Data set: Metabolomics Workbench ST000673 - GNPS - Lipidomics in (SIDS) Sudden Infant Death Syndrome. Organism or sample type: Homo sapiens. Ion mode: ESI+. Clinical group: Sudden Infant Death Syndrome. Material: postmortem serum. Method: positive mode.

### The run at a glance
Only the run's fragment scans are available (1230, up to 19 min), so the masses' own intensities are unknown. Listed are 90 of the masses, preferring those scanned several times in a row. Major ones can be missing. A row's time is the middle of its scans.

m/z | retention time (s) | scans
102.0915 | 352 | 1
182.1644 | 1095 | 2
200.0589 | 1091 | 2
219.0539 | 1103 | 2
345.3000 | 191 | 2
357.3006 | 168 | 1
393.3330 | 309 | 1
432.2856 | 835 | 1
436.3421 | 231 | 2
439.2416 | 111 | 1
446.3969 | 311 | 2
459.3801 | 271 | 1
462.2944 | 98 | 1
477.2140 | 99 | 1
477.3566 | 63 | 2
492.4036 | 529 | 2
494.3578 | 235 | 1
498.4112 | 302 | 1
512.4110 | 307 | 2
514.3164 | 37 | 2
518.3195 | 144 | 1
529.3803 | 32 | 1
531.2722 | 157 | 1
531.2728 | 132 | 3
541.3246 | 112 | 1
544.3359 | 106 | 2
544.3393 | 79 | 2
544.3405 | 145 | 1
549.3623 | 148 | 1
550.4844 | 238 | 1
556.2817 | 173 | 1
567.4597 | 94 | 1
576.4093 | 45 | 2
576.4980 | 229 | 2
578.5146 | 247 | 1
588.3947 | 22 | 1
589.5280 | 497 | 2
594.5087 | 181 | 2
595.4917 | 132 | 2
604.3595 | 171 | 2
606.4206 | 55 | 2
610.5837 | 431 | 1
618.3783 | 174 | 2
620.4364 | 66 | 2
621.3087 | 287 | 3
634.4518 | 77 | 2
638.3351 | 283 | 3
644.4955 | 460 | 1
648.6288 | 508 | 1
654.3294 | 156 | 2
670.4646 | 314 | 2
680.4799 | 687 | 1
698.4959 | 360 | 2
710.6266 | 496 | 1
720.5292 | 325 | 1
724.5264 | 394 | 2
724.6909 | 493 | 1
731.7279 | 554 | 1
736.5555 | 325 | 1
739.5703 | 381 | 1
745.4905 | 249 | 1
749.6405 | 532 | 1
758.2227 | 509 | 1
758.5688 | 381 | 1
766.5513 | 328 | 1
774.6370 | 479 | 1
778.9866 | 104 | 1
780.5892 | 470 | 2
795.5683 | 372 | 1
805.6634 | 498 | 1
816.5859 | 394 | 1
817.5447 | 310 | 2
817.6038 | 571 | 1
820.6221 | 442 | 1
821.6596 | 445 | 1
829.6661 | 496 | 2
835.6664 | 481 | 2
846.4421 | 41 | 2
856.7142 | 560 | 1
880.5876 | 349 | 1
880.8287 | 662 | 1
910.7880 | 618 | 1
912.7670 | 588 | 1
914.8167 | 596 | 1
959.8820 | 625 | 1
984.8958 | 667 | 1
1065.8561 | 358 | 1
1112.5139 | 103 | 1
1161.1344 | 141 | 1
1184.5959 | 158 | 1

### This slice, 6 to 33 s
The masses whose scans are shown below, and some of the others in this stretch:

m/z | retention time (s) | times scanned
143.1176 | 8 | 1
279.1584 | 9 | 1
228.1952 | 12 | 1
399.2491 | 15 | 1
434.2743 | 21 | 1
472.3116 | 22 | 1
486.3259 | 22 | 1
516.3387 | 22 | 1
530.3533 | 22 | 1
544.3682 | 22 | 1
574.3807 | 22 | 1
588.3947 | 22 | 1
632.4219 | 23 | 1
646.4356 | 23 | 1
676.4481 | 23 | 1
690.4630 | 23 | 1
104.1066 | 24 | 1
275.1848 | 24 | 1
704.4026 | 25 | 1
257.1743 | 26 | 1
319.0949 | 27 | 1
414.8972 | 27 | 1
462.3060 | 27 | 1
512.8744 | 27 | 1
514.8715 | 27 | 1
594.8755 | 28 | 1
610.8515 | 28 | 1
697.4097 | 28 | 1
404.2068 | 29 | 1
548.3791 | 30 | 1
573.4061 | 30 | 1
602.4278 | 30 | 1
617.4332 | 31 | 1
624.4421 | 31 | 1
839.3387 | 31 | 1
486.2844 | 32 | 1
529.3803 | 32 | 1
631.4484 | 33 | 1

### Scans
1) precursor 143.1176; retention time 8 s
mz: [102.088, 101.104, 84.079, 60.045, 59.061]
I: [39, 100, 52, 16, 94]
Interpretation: Composition C7H15N2O+; not identified further.

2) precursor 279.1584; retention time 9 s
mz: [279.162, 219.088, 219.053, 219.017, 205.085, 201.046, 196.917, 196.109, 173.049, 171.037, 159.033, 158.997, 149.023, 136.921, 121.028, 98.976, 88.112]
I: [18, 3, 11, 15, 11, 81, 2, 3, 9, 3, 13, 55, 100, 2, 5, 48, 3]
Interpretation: Probably not a sample metabolite as such: calcium adduct ion, CaC10H27N2O4+.

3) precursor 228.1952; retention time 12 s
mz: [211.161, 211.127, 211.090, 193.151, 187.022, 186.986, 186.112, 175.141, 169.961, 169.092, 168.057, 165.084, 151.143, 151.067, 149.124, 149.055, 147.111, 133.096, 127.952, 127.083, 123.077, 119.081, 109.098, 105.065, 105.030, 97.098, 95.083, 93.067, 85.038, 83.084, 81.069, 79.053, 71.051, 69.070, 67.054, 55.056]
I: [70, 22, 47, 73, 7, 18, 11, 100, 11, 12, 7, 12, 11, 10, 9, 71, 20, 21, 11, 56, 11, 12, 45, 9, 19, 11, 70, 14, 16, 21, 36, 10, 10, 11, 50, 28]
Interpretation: Fragments with one fitting formula: 69.070 C5H9+, 67.054 C5H7+.

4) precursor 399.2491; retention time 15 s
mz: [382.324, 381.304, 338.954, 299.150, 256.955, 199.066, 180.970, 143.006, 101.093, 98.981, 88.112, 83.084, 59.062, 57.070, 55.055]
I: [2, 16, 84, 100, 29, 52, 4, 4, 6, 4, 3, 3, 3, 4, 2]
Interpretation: Composition C18H40O7P+; not identified further. This scan alone may not settle the call.

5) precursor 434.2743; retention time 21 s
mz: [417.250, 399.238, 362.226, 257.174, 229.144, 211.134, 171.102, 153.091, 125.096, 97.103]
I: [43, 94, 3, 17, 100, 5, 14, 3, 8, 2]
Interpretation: C21H40NO8+; most likely C21H36O8 as [M+NH4]+. No structure assigned.
Chance of each structure for C21H36O8 [M+NH4]+: 9-[2-(8-carboxyoctanoyloxy)propoxy]-9-oxononanoic acid, CC(COC(=O)CCCCCCCC(=O)O)OC(=O)CCCCCCCC(=O)O, p=0.07 | CC(C)(COC(=O)CCCCCCCC(=O)O)COC(=O)CCCCCC(=O)O (in silico), p=0.05 | not listed, p=0.88
Annotated peaks: 125.096 C8H13O+ | 171.102 C9H15O3+ | 211.134 C12H19O3+ | 229.144 C12H21O4+ | 257.174 C14H25O4+ | 399.238 C21H35O7+ (H2O + NH3 lost) | 417.250 C21H37O8+ (NH3 lost)

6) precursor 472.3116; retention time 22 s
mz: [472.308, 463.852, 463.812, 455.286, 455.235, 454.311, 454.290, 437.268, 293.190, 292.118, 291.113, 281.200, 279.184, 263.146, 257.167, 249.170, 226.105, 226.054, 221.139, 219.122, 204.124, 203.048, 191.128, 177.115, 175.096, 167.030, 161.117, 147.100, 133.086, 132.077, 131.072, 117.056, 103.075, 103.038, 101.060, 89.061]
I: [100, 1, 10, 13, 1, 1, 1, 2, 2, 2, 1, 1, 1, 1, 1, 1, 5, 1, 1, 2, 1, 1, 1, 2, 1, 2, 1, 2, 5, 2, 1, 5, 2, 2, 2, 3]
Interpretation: Best ion formula, uncertain: C21H46NO10+. The call may need more than this one scan.
Annotated peaks: 89.061 C4H9O2+ | 101.060 C5H9O2+ | 103.038 C4H7O3+ | 103.075 C5H11O2+ | 117.056 C5H9O3+ | 133.086 C6H13O3+ | 161.117 C8H17O3+ | 175.096 C8H15O4+ | 177.115 C11H15NO+• | 191.128 C9H19O4+ | 204.124 C9H18NO4+ | 219.122 C10H19O5+ | 221.139 C10H21O5+ | 249.170 C12H25O5+ | 455.286 C21H43O10+ (NH3 lost) | 472.308 C21H46NO10+ (precursor)

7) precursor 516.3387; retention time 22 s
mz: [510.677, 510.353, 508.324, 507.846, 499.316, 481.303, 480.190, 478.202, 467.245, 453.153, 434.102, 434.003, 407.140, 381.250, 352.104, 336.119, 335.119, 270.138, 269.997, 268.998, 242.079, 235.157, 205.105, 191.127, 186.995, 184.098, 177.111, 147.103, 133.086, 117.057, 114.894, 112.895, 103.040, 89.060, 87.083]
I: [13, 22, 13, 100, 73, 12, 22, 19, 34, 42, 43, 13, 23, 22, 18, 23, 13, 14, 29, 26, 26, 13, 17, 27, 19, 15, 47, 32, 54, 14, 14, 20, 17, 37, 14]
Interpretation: Precursor loses H2O + NH3 to 481.303. Fragments with one fitting formula: 147.103 C7H15O3+, 103.040 C4H7O3+, 89.060 C4H9O2+.

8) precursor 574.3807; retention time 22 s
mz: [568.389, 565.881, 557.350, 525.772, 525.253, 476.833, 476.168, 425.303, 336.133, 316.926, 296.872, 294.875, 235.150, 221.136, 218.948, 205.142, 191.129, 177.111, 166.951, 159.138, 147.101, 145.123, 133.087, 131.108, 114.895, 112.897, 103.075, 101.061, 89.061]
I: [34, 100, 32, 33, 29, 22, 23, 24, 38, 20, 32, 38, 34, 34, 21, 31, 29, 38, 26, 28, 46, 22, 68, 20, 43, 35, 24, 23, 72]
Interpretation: Fragments with one fitting formula: 145.123 C8H17O2+, 133.087 C6H13O3+, 131.108 C7H15O2+, 89.061 C4H9O2+.

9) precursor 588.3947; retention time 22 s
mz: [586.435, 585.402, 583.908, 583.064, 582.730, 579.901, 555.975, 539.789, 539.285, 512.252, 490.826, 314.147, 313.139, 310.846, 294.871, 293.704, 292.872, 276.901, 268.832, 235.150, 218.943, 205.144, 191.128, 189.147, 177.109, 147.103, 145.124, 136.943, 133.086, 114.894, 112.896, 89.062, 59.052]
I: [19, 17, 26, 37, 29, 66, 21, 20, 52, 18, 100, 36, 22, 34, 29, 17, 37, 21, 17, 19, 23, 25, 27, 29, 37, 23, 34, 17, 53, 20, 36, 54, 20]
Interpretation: Best ion formula, uncertain: C27H58NO12+.

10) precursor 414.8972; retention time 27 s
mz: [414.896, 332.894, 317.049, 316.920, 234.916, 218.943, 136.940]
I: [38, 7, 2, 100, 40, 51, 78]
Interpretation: Reads as inorganic or metal-containing ion.

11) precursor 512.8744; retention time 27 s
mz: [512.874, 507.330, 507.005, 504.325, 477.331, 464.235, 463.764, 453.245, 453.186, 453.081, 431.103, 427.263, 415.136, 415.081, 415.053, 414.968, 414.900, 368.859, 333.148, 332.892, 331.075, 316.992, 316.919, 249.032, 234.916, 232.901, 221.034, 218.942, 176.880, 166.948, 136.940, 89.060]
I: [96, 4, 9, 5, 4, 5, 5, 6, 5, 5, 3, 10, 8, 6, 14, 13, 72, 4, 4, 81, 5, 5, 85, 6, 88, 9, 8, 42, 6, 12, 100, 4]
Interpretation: Reads as inorganic or metal-containing ion.

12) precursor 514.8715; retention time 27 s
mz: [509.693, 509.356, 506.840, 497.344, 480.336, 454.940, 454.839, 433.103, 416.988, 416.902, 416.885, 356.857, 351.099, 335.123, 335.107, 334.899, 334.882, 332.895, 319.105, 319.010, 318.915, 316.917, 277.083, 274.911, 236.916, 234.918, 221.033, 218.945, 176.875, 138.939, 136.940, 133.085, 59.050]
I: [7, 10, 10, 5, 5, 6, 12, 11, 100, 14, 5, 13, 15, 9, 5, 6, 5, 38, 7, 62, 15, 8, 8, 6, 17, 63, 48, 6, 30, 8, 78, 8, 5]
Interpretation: Reads as inorganic or metal-containing ion.

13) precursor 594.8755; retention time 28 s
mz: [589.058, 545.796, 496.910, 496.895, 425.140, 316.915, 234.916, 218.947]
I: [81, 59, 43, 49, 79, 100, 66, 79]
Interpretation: Reads as inorganic or metal-containing ion. This scan alone may not settle the call.

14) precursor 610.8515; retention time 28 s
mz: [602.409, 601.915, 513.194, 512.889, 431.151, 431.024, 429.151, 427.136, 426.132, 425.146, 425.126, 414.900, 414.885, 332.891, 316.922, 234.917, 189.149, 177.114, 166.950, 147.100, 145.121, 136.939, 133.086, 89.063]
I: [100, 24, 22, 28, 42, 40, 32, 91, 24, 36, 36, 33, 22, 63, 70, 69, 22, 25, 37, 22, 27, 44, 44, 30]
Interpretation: Reads as inorganic or metal-containing ion. This scan alone may not settle the call.

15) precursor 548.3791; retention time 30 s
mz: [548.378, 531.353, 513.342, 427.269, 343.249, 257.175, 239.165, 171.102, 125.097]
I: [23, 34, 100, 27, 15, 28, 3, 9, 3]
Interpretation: C28H54NO9+; most likely C28H50O9 as [M+NH4]+. No structure assigned.
Annotated peaks: 171.102 C9H15O3+ | 257.175 C14H25O4+ | 343.249 C19H35O5+ | 513.342 C28H49O8+ (H2O + NH3 lost) | 531.353 C28H51O9+ (NH3 lost) | 548.378 C28H54NO9+ (precursor)

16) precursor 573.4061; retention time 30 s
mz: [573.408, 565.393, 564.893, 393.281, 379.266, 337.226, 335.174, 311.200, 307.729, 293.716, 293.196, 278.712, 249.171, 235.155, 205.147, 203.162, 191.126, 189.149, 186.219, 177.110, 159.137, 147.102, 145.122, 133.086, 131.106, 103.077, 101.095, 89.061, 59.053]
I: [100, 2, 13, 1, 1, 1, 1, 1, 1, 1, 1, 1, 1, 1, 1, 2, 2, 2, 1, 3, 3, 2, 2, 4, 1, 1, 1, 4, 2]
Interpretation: Fragments with one fitting formula: 147.102 C7H15O3+, 133.086 C6H13O3+.

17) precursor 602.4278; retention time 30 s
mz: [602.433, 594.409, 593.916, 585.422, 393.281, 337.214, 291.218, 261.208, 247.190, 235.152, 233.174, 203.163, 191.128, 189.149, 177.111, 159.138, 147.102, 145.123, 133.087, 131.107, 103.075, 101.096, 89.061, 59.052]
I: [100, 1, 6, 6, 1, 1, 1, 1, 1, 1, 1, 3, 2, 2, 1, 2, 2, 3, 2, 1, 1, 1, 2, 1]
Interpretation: Fragments with one fitting formula: 133.087 C6H13O3+, 131.107 C7H15O2+.

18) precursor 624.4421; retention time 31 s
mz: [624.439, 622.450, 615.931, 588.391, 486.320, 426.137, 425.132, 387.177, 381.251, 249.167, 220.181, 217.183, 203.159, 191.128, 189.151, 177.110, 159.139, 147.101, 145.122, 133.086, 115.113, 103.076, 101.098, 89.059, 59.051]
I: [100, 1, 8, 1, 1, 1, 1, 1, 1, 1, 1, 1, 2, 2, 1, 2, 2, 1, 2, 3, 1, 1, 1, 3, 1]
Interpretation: Fragments with one fitting formula: 159.139 C9H19O2+, 115.113 C7H15O+, 89.059 C4H9O2+.

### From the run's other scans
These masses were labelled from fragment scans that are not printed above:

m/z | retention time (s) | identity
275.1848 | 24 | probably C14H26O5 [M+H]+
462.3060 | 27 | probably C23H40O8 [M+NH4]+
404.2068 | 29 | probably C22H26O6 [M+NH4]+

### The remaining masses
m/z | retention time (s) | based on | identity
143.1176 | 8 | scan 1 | probably C7H15N2O+
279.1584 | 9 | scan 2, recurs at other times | probably a calcium adduct ion (perhaps background, or a peak's tail)
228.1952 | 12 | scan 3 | unassigned
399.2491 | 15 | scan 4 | probably C18H40O7P+
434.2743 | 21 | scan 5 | probably C21H36O8 [M+NH4]+
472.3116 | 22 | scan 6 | tentatively C21H46NO10+
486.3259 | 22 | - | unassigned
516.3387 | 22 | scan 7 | unassigned
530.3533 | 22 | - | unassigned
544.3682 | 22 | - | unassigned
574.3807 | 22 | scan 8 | unassigned
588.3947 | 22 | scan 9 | tentatively C27H58NO12+
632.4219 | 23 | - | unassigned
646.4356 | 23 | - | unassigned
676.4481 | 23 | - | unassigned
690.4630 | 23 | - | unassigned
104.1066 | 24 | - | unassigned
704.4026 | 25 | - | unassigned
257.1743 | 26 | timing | probably [M+H-H2O]+ of the molecule that gives 275.1848 (C14H26O5)
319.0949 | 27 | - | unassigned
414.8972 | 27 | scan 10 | probably an inorganic or metal-containing ion
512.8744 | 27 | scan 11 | probably an inorganic or metal-containing ion
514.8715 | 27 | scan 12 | probably an inorganic or metal-containing ion
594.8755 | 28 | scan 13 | probably an inorganic or metal-containing ion
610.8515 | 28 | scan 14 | probably an inorganic or metal-containing ion
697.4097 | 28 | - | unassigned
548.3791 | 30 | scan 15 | probably C28H50O9 [M+NH4]+
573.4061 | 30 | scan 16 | unassigned
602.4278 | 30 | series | likely a PEG-type polymer or detergent, one of a series 44.026 Da apart in neutral mass
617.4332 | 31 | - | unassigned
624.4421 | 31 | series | likely a PEG-type polymer or detergent, one of a series 44.026 Da apart in neutral mass
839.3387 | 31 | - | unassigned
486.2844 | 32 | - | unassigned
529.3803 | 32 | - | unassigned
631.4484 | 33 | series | likely a PEG-type polymer or detergent, one of a series 44.026 Da apart in neutral mass

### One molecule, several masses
- At 24 s, 2 masses probably come from one molecule, C14H26O5: 275.1848 [M+H]+ and 257.1743 [M+H-H2O]+.